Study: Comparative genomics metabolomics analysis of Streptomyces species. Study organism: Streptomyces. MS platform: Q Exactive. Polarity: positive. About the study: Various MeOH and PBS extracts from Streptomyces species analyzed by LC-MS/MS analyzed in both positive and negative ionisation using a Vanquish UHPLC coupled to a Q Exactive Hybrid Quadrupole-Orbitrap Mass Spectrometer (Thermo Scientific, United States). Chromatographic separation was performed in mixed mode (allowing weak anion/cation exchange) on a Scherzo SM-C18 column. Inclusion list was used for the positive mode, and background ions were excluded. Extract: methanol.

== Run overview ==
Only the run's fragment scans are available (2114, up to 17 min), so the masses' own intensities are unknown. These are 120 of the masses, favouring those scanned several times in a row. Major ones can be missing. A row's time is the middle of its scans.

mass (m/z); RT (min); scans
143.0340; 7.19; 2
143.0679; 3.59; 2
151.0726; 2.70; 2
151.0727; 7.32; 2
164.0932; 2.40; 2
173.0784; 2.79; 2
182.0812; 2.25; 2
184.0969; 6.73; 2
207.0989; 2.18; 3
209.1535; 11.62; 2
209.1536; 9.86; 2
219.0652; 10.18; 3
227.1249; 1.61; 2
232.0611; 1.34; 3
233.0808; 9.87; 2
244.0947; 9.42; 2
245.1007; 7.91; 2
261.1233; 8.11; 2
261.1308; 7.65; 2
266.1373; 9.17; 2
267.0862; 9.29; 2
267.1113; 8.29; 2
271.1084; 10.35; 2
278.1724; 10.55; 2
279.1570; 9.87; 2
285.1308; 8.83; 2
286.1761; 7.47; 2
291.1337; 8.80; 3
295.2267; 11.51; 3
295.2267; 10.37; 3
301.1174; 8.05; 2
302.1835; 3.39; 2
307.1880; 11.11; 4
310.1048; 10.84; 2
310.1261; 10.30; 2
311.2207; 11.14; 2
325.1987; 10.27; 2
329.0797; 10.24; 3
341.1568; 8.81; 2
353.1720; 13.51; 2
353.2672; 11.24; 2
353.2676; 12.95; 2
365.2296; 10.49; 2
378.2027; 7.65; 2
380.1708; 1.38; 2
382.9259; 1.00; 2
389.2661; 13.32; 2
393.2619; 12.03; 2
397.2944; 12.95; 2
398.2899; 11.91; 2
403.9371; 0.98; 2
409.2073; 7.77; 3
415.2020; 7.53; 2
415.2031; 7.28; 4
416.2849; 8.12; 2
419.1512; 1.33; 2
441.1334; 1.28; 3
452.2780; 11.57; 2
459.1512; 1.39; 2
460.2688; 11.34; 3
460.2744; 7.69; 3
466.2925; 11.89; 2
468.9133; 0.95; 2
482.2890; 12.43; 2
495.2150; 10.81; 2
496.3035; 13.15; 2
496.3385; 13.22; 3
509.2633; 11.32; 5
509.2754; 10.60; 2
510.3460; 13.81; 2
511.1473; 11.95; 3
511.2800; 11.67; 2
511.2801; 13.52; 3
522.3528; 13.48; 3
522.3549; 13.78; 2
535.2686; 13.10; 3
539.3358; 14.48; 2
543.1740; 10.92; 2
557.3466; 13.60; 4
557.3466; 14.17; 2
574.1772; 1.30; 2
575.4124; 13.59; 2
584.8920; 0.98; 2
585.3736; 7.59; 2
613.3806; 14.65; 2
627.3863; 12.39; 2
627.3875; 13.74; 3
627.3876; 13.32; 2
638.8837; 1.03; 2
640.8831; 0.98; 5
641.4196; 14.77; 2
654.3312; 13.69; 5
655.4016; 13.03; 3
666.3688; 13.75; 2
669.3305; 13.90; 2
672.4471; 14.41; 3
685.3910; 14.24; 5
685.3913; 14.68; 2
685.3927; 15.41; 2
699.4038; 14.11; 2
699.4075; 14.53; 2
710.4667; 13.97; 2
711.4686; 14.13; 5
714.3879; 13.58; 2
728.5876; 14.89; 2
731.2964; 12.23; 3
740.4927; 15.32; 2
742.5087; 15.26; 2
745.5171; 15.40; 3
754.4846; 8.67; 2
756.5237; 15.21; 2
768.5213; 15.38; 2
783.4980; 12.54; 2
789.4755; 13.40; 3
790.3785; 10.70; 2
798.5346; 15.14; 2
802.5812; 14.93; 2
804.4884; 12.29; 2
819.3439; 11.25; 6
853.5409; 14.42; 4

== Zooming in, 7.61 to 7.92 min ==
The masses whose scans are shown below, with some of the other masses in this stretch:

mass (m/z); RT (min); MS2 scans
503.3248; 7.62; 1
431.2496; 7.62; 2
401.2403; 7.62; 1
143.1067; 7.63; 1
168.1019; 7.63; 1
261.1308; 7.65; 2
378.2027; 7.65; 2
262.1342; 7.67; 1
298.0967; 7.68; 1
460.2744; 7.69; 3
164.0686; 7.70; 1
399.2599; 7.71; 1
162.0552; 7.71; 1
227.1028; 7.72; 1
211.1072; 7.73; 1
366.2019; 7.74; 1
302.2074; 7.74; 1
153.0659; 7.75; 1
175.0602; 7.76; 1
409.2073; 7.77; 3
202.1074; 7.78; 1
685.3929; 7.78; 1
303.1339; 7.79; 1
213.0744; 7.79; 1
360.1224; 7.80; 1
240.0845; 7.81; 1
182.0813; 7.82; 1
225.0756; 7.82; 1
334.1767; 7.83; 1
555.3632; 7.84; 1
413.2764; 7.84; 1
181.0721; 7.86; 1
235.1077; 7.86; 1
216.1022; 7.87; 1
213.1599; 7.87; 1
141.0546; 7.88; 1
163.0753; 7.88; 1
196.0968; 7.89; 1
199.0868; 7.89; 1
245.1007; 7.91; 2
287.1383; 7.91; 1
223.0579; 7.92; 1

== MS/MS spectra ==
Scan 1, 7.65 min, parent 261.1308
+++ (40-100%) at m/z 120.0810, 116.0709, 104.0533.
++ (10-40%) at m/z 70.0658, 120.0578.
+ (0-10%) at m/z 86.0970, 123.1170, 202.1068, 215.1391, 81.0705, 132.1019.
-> By mass alone: 123.1170 C9H15+, 120.0810 C8H10N+, 116.0709 C5H10NO2+, 86.0970 C5H12N+, 81.0705 C6H9+. No formula scored well. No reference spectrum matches.

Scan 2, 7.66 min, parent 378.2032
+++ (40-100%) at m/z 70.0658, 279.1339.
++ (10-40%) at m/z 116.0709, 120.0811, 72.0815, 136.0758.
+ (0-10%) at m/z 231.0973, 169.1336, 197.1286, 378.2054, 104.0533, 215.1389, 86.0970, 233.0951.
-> Likely formula C19H27N3O5 ([M+H]+, ion C19H28N3O5+). This scan alone may not settle the call.
Peak assignments: 70.0658: C4H8N+; 72.0815: C4H10N+; 86.0970: C5H12N+; 116.0709: C5H10NO2+; 120.0811: C8H10N+; 136.0758: C8H10NO+; 169.1336: C9H17N2O+; 197.1286: C10H17N2O2+; 215.1389: C10H19N2O3+; 231.0973: C9H15N2O5+; 279.1339: C14H19N2O4+; 378.2054: C19H28N3O5+ (precursor)
Ranked candidates for C19H27N3O5 [M+H]+: Val-Tyr-Pro, CC(C)C(N)C(=O)NC(Cc1ccc(O)cc1)C(=O)N1CCCC1C(=O)O, p=0.20; Tyr-Val-Pro, CC(C)C(NC(=O)C(N)Cc1ccc(O)cc1)C(=O)N1CCCC1C(=O)O, p=0.14; something else, p=0.66

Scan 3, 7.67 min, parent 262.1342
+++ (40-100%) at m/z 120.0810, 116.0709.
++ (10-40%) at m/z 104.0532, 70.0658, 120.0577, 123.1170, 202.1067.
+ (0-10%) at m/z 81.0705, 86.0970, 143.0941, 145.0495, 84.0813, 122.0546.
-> By mass alone: 123.1170 C9H15+, 120.0810 C8H10N+, 86.0970 C5H12N+, 81.0705 C6H9+, 70.0658 C4H8N+. No formula scored well. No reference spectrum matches.

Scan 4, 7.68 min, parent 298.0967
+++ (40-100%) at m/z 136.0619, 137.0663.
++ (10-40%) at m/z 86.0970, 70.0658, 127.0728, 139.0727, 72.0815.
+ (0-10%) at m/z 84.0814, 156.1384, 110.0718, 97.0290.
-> Likely 5'-methylthioadenosine, CSCC1OC(n2cnc3c(N)ncnc32)C(O)C1O (C11H15N5O3S, [M+H]+). Likely class: 5'-deoxyribonucleosides.
Peak assignments: 70.0658: C4H8N+; 72.0815: C4H10N+; 84.0814: C5H10N+; 86.0970: C5H12N+; 97.0290: C5H5O2+; 110.0718: C5H8N3+; 136.0619: C5H6N5+ protonated adenine
Ranked candidates for C11H15N5O3S [M+H]+: 5'-methylthioadenosine, CSCC1OC(n2cnc3c(N)ncnc32)C(O)C1O, p=0.84; something else, p=0.16

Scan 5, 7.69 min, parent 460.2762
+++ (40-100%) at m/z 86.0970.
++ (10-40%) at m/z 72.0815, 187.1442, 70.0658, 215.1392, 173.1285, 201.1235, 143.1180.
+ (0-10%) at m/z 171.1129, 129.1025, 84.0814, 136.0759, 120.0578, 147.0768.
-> Likely formula C20H37N5O7 ([M+H]+, ion C20H38N5O7+). This scan alone may not settle the call.
Peak assignments: 70.0658: C4H8N+; 72.0815: C4H10N+; 84.0814: C5H10N+; 86.0970: C5H12N+; 129.1025: C6H13N2O+; 136.0759: C8H10NO+; 143.1180: C7H15N2O+; 147.0768: C5H11N2O3+; 171.1129: C8H15N2O2+; 173.1285: C8H17N2O2+; 187.1442: C9H19N2O2+; 201.1235: C9H17N2O3+; 215.1392: C10H19N2O3+

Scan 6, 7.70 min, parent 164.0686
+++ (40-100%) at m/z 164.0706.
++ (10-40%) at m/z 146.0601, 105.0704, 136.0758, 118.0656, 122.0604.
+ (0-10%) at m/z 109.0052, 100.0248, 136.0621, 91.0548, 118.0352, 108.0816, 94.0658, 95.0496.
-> Likely formula C9H9NO2 ([M+H]+, ion C9H10NO2+).
Peak assignments: 91.0548: C7H7+; 94.0658: C6H8N+; 95.0496: C6H7O+; 105.0704: C8H9+; 108.0816: C7H10N+; 118.0656: C8H8N+; 122.0604: C7H8NO+; 136.0758: C8H10NO+; 146.0601: C9H8NO+; 164.0706: C9H10NO2+ (precursor)

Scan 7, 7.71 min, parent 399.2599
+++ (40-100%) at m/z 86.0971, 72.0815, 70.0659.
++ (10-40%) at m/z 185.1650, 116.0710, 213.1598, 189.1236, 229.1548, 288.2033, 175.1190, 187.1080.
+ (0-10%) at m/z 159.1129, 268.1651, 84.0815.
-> Ion formula probably C19H35N4O5+. This scan alone may not settle the call.
Peak assignments: 70.0659: C4H8N+; 72.0815: C4H10N+; 84.0815: C5H10N+; 86.0971: C5H12N+; 116.0710: C5H10NO2+; 159.1129: C7H15N2O2+; 175.1190: C6H15N4O2+; 185.1650: C10H21N2O+; 187.1080: C8H15N2O3+; 189.1236: C8H17N2O3+; 213.1598: C11H21N2O2+; 229.1548: C11H21N2O3+

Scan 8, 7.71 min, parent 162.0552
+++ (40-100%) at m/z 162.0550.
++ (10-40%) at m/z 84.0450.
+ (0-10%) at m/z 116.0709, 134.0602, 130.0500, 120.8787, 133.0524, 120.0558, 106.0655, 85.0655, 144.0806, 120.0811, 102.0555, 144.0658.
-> Ion formula probably C9H8NO2+.

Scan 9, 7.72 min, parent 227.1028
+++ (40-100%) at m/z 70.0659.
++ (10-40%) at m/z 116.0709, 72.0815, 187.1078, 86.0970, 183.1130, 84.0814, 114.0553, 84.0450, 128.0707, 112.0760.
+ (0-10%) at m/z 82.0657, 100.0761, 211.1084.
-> Likely formula C10H14N2O4 ([M+H]+, ion C10H15N2O4+). Likely class: Carboxylic acids and derivatives.
Peak assignments: 70.0659: C4H8N+; 72.0815: C4H10N+; 82.0657: C5H8N+; 84.0450: C4H6NO+; 84.0814: C5H10N+; 86.0970: C5H12N+; 100.0761: C5H10NO+; 112.0760: C6H10NO+; 114.0553: C5H8NO2+; 116.0709: C5H10NO2+; 128.0707: C6H10NO2+; 183.1130: C9H15N2O2+

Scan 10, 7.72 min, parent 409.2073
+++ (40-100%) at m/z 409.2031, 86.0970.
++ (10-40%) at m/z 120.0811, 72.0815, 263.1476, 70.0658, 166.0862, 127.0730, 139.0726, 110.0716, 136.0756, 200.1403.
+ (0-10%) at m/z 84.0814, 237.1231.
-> By mass alone: 136.0756 C8H10NO+, 120.0811 C8H10N+, 110.0716 C5H8N3+, 86.0970 C5H12N+, 84.0814 C5H10N+, 72.0815 C4H10N+, 70.0658 C4H8N+. No formula scored well. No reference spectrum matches.

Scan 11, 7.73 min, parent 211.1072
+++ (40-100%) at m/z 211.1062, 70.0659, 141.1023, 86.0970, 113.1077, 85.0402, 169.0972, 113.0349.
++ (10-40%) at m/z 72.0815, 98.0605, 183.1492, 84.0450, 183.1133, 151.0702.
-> Neutral losses: CO to 183.1133, C2H2O to 169.0972. Ranked ion formulas (unconfirmed): C10H15N2O3+, score 0.78. The first would be C10H14N2O3 as [M+H]+. Assuming C10H15N2O3+: peaks explained: 183.1133 C9H15N2O2+, 169.0972 C8H13N2O2+, 141.1023 C7H13N2O+, 113.1077 C6H13N2+, 113.0349 C4H5N2O2+, 98.0605 C5H8NO+, 86.0970 C5H12N+, 85.0402 C3H5N2O+, 84.0450 C4H6NO+, 72.0815 C4H10N+, 70.0659 C4H8N+. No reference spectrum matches.

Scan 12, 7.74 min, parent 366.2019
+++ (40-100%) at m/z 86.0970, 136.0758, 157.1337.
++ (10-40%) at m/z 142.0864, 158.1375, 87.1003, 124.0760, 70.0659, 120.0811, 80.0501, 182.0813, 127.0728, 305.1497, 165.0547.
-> Likely formula C18H27N3O5 ([M+H]+, ion C18H28N3O5+).
Peak assignments: 70.0659: C4H8N+; 80.0501: C5H6N+; 86.0970: C5H12N+; 120.0811: C8H10N+; 124.0760: C7H10NO+; 136.0758: C8H10NO+; 142.0864: C7H12NO2+; 157.1337: C8H17N2O+; 165.0547: C9H9O3+; 182.0813: C9H12NO3+; 305.1497: C16H21N2O4+
Ranked candidates for C18H27N3O5 [M+H]+: Ala-Leu-Tyr, CC(C)CC(NC(=O)C(C)N)C(=O)NC(Cc1ccc(O)cc1)C(=O)O, p=0.08; Leu-Ala-Tyr, CC(C)CC(N)C(=O)NC(C)C(=O)NC(Cc1ccc(O)cc1)C(=O)O, p=0.05; Ile-Ala-Tyr, CCC(C)C(N)C(=O)NC(C)C(=O)NC(Cc1ccc(O)cc1)C(=O)O, p=0.05; something else, p=0.82

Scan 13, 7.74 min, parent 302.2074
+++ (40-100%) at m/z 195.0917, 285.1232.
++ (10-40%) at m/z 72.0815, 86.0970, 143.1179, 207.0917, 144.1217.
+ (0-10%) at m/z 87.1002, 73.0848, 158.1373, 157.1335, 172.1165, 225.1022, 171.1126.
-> Likely formula C14H27N3O4 ([M+H]+, ion C14H28N3O4+). Some main peaks are unassigned, so the spectrum may be mixed.

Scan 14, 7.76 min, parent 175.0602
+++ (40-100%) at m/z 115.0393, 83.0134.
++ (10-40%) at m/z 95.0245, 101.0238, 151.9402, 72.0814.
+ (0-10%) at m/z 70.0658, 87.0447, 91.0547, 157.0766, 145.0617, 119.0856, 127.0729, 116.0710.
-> Likely formula C7H10O5 ([M+H]+, ion C7H11O5+).
Peak assignments: 83.0134: C4H3O2+; 87.0447: C4H7O2+; 101.0238: C4H5O3+; 115.0393: C5H7O3+

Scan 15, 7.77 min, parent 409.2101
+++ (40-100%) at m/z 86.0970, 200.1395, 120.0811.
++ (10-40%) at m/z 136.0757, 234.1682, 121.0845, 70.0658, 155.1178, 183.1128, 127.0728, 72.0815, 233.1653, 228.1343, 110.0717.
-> Tentatively Leu-Tyr-Asn, CC(C)CC(N)C(=O)NC(Cc1ccc(O)cc1)C(=O)NC(CC(N)=O)C(=O)O or a related isomer (C19H28N4O6, [M+H]+). Likely class: Polypeptides.
Peak assignments: 70.0658: C4H8N+; 72.0815: C4H10N+; 86.0970: C5H12N+; 110.0717: C5H8N3+; 120.0811: C8H10N+; 136.0757: C8H10NO+; 155.1178: C8H15N2O+; 183.1128: C9H15N2O2+; 200.1395: C9H18N3O2+; 228.1343: C10H18N3O3+; 233.1653: C14H21N2O+

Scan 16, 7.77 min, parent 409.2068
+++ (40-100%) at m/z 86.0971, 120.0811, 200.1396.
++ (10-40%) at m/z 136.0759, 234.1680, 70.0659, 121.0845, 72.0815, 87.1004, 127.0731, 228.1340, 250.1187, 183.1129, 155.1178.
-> Tentatively Leu-Tyr-Asn, CC(C)CC(N)C(=O)NC(Cc1ccc(O)cc1)C(=O)NC(CC(N)=O)C(=O)O or a related isomer (C19H28N4O6, [M+H]+). Likely class: Polypeptides.
Peak assignments: 70.0659: C4H8N+; 72.0815: C4H10N+; 86.0971: C5H12N+; 120.0811: C8H10N+; 136.0759: C8H10NO+; 155.1178: C8H15N2O+; 183.1129: C9H15N2O2+; 200.1396: C9H18N3O2+; 228.1340: C10H18N3O3+; 250.1187: C12H16N3O3+

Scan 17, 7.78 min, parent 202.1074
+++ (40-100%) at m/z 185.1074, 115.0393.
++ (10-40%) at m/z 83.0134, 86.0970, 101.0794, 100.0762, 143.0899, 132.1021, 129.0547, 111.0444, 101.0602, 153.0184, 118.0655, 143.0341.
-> Ion formula probably C9H16NO4+. May be an in-source fragment.
Peak assignments: 83.0134: C4H3O2+; 86.0970: C5H12N+; 100.0762: C5H10NO+; 101.0602: C5H9O2+; 111.0444: C6H7O2+; 115.0393: C5H7O3+; 118.0655: C8H8N+; 129.0547: C6H9O3+; 132.1021: C6H14NO2+; 143.0341: C6H7O4+

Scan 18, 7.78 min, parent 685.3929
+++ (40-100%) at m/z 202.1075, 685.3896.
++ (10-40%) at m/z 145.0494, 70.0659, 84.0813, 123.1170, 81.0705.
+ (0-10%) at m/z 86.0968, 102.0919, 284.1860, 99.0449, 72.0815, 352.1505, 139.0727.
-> Ion formula probably C34H57N2O12+.
Peak assignments: 70.0659: C4H8N+; 72.0815: C4H10N+; 81.0705: C6H9+; 84.0813: C5H10N+; 86.0968: C5H12N+; 99.0449: C5H7O2+; 102.0919: C5H12NO+; 123.1170: C9H15+; 145.0494: C6H9O4+; 202.1075: C9H16NO4+; 284.1860: C15H26NO4+; 685.3896: C34H57N2O12+ (precursor)
Ranked candidates for C34H56N2O12 [M+H]+: CC1(C)CC(OC(=O)CCC(=O)OC2CC(C)(C)N(CCOC(=O)CCC(=O)O)C(C)(C)C2)CC(C)(C)N1CCOC(=O)CCC(=O)O (in silico), p=0.19; something else, p=0.81

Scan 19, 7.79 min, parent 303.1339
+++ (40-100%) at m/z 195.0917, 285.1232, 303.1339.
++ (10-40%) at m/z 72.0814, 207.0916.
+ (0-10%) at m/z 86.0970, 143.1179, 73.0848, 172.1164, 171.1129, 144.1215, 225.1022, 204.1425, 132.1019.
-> Tentatively Aspergillspin B, OCC(O)C(O)CC(O)c1nccc2c1[nH]c1ccccc12 (C16H18N2O4, [M+H]+).
Peak assignments: 72.0814: C4H10N+; 86.0970: C5H12N+; 132.1019: C6H14NO2+; 171.1129: C8H15N2O2+; 195.0917: C13H11N2+; 207.0916: C14H11N2+; 225.1022: C14H13N2O+; 285.1232: C16H17N2O3+; 303.1339: C16H19N2O4+ (precursor)
Ranked candidates for C16H18N2O4 [M+H]+: Aspergillspin B, OCC(O)C(O)CC(O)c1nccc2c1[nH]c1ccccc12, p=0.65; something else, p=0.35

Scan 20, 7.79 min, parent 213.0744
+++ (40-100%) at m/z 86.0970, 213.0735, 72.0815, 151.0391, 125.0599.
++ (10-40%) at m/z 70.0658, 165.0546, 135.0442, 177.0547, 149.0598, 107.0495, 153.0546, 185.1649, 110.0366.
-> Neutral losses: 2 H2O to 177.0547, C2H4O2 to 153.0546, CH2O2 + H2O to 149.0598. By mass alone: 153.0546 C8H9O3+, 125.0599 C7H9O2+, 107.0495 C7H7O+, 70.0658 C4H8N+. No formula scored well. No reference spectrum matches.

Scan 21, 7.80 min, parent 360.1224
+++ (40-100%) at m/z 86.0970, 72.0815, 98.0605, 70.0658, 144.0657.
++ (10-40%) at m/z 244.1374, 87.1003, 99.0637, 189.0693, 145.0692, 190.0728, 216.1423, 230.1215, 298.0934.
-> Tentatively Isopenicillin N, CC1(C)SC2C(NC(=O)CCCC(N)C(=O)O)C(=O)N2C1C(=O)O or a related isomer (C14H21N3O6S, [M+H]+).
Peak assignments: 70.0658: C4H8N+; 72.0815: C4H10N+; 86.0970: C5H12N+; 98.0605: C5H8NO+; 144.0657: C6H10NO3+; 145.0692: C7H13OS+; 189.0693: C7H13N2O2S+; 216.1423: C11H22NOS+; 230.1215: C11H20NO2S+; 244.1374: C12H22NO2S+
Ranked candidates for C14H21N3O6S [M+H]+: Isopenicillin N, CC1(C)SC2C(NC(=O)CCCC(N)C(=O)O)C(=O)N2C1C(=O)O, p=0.42; something else, p=0.58

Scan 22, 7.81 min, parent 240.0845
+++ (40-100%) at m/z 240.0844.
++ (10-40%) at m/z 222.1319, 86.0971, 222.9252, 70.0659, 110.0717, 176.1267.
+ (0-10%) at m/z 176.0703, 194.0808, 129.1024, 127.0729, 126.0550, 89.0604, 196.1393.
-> By mass alone: 126.0550 C6H8NO2+, 110.0717 C5H8N3+, 89.0604 C4H9O2+, 86.0971 C5H12N+. No formula scored well. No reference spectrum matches.

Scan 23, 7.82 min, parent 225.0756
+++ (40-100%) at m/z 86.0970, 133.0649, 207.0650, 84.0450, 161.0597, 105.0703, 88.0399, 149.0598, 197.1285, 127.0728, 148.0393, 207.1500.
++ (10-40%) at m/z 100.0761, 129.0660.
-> Neutral losses: H2O to 207.0650, CH2O2 + H2O to 161.0597. By mass alone: 129.0660 C5H9N2O2+, 105.0703 C8H9+, 88.0399 C3H6NO2+, 84.0450 C4H6NO+. No formula scored well. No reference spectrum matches.

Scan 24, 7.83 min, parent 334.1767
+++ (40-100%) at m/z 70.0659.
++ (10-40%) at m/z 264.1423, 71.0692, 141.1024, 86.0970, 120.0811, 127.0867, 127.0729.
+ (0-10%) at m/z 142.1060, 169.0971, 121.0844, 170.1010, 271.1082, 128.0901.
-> Likely formula C17H23N3O4 ([M+H]+, ion C17H24N3O4+). This scan alone may not settle the call.
Peak assignments: 70.0659: C4H8N+; 86.0970: C5H12N+; 120.0811: C8H10N+; 127.0867: C6H11N2O+; 141.1024: C7H13N2O+; 169.0971: C8H13N2O2+; 271.1082: C15H15N2O3+

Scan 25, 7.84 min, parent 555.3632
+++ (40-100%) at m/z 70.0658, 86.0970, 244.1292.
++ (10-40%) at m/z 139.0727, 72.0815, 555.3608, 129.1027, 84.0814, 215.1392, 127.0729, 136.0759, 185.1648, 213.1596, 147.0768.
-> Likely formula C29H50N2O8 ([M+H]+, ion C29H51N2O8+). This scan alone may not settle the call.
Peak assignments: 70.0658: C4H8N+; 72.0815: C4H10N+; 84.0814: C5H10N+; 86.0970: C5H12N+; 129.1027: C6H13N2O+; 136.0759: C8H10NO+; 147.0768: C5H11N2O3+; 185.1648: C10H21N2O+; 213.1596: C11H21N2O2+; 215.1392: C10H19N2O3+; 555.3608: C29H51N2O8+ (precursor)

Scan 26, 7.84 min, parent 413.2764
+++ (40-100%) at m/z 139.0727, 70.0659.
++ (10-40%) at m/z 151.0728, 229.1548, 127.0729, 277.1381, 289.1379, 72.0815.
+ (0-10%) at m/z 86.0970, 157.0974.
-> Ion formula probably C20H37N4O5+. This scan alone may not settle the call.

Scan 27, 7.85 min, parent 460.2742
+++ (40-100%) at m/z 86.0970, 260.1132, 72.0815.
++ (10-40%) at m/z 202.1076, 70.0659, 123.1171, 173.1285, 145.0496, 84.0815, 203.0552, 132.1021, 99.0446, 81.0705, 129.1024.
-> By mass alone: 173.1285 C8H17N2O2+, 132.1021 C6H14NO2+, 129.1024 C6H13N2O+, 123.1171 C9H15+, 99.0446 C5H7O2+, 86.0970 C5H12N+, 84.0815 C5H10N+, 81.0705 C6H9+, 72.0815 C4H10N+, 70.0659 C4H8N+. No formula scored well. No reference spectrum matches.

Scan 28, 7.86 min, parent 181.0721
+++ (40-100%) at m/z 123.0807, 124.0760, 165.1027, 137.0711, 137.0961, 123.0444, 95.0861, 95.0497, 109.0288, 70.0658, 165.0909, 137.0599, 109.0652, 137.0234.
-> Ion formula probably C7H9N4O2+. This scan alone may not settle the call.

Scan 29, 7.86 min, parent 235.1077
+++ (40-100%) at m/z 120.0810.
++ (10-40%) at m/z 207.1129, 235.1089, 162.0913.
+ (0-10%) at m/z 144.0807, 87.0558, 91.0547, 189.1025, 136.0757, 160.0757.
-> Tentatively CYCLO(-PHE-SER), O=C1NC(Cc2ccccc2)C(=O)NC1CO or a related isomer (C12H14N2O3, [M+H]+). Likely class: Carboxylic acids and derivatives.
Peak assignments: 87.0558: C3H7N2O+; 91.0547: C7H7+; 120.0810: C8H10N+; 136.0757: C8H10NO+; 144.0807: C10H10N+; 160.0757: C10H10NO+; 162.0913: C10H12NO+; 189.1025: C11H13N2O+; 207.1129: C11H15N2O2+; 235.1089: C12H15N2O3+ (precursor)

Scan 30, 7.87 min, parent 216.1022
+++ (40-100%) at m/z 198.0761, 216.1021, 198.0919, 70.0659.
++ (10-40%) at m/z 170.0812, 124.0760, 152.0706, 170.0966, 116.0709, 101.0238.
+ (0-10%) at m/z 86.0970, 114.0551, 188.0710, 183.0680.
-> Likely formula C13H13NO2 ([M+H]+, ion C13H14NO2+).
Peak assignments: 70.0659: C4H8N+; 114.0551: C5H8NO2+; 116.0709: C5H10NO2+; 124.0760: C7H10NO+; 152.0706: C8H10NO2+; 170.0966: C12H12N+; 188.0710: C11H10NO2+; 198.0919: C13H12NO+; 216.1021: C13H14NO2+ (precursor)

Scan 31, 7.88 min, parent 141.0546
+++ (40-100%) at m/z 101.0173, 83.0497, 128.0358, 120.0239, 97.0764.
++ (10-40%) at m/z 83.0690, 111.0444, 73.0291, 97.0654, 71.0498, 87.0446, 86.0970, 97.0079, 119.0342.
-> Neutral losses: CH2O to 111.0444, CO2 to 97.0654. By mass alone: 111.0444 C6H7O2+, 97.0654 C6H9O+, 87.0446 C4H7O2+, 83.0497 C5H7O+, 73.0291 C3H5O2+, 71.0498 C4H7O+. No formula scored well. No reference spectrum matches.

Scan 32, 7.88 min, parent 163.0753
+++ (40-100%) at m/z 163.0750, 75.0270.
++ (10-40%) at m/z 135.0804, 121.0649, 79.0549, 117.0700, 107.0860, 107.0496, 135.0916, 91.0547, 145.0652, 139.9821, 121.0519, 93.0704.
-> Ion formula C10H11O2+; adduct and structure open.
Peak assignments: 79.0549: C6H7+; 91.0547: C7H7+; 93.0704: C7H9+; 107.0496: C7H7O+; 107.0860: C8H11+; 117.0700: C9H9+; 121.0649: C8H9O+; 135.0804: C9H11O+; 145.0652: C10H9O+; 163.0750: C10H11O2+ (precursor)

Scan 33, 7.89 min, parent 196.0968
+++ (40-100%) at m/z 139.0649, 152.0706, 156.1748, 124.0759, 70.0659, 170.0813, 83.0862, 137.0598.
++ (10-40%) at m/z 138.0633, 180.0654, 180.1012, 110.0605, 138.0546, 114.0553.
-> Ion formula C10H14NO3+; adduct and structure open.
Peak assignments: 70.0659: C4H8N+; 83.0862: C6H11+; 110.0605: C6H8NO+; 114.0553: C5H8NO2+; 124.0759: C7H10NO+; 137.0598: C8H9O2+; 138.0546: C7H8NO2+; 152.0706: C8H10NO2+; 170.0813: C8H12NO3+; 180.0654: C9H10NO3+

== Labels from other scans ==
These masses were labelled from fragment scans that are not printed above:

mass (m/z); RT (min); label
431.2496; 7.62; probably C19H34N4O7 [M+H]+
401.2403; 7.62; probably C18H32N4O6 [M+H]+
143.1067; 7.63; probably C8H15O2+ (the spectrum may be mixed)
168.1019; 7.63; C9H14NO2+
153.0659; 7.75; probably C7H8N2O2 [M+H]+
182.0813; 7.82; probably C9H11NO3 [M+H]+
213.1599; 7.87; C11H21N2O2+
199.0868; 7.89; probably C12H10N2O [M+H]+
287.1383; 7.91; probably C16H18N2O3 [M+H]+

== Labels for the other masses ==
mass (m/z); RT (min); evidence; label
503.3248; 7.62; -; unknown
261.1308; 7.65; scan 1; unknown
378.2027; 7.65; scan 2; probably C19H27N3O5 [M+H]+
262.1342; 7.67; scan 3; unknown
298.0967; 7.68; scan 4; likely 5'-methylthioadenosine, C11H15N5O3S [M+H]+
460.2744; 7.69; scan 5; probably C20H37N5O7 [M+H]+
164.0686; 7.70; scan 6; probably C9H9NO2 [M+H]+
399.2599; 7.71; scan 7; tentatively C19H35N4O5+
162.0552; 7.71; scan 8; tentatively C9H8NO2+
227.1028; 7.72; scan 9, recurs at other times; probably C10H14N2O4 [M+H]+ (perhaps background, or a peak's tail)
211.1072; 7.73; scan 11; unknown
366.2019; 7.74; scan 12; probably C18H27N3O5 [M+H]+
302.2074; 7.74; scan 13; probably C14H27N3O4 [M+H]+ (the spectrum may be mixed)
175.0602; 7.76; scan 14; probably C7H10O5 [M+H]+
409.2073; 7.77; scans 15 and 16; tentatively Leu-Tyr-Asn or an isomer, C19H28N4O6 [M+H]+
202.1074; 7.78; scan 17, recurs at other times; tentatively C9H16NO4+ (perhaps background, or a peak's tail)
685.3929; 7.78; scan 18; tentatively C34H57N2O12+
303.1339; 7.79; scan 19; tentatively Aspergillspin B, C16H18N2O4 [M+H]+
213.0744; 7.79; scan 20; unknown
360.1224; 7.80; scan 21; tentatively Isopenicillin N or an isomer, C14H21N3O6S [M+H]+
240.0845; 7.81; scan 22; unknown
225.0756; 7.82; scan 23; unknown
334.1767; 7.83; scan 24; probably C17H23N3O4 [M+H]+
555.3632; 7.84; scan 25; probably C29H50N2O8 [M+H]+
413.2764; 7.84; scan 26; tentatively C20H37N4O5+
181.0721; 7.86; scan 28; tentatively C7H9N4O2+
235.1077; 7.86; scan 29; tentatively CYCLO(-PHE-SER) or an isomer, C12H14N2O3 [M+H]+
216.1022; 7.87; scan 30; probably C13H13NO2 [M+H]+
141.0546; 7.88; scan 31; unknown
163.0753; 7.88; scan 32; C10H11O2+
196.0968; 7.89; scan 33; C10H14NO3+
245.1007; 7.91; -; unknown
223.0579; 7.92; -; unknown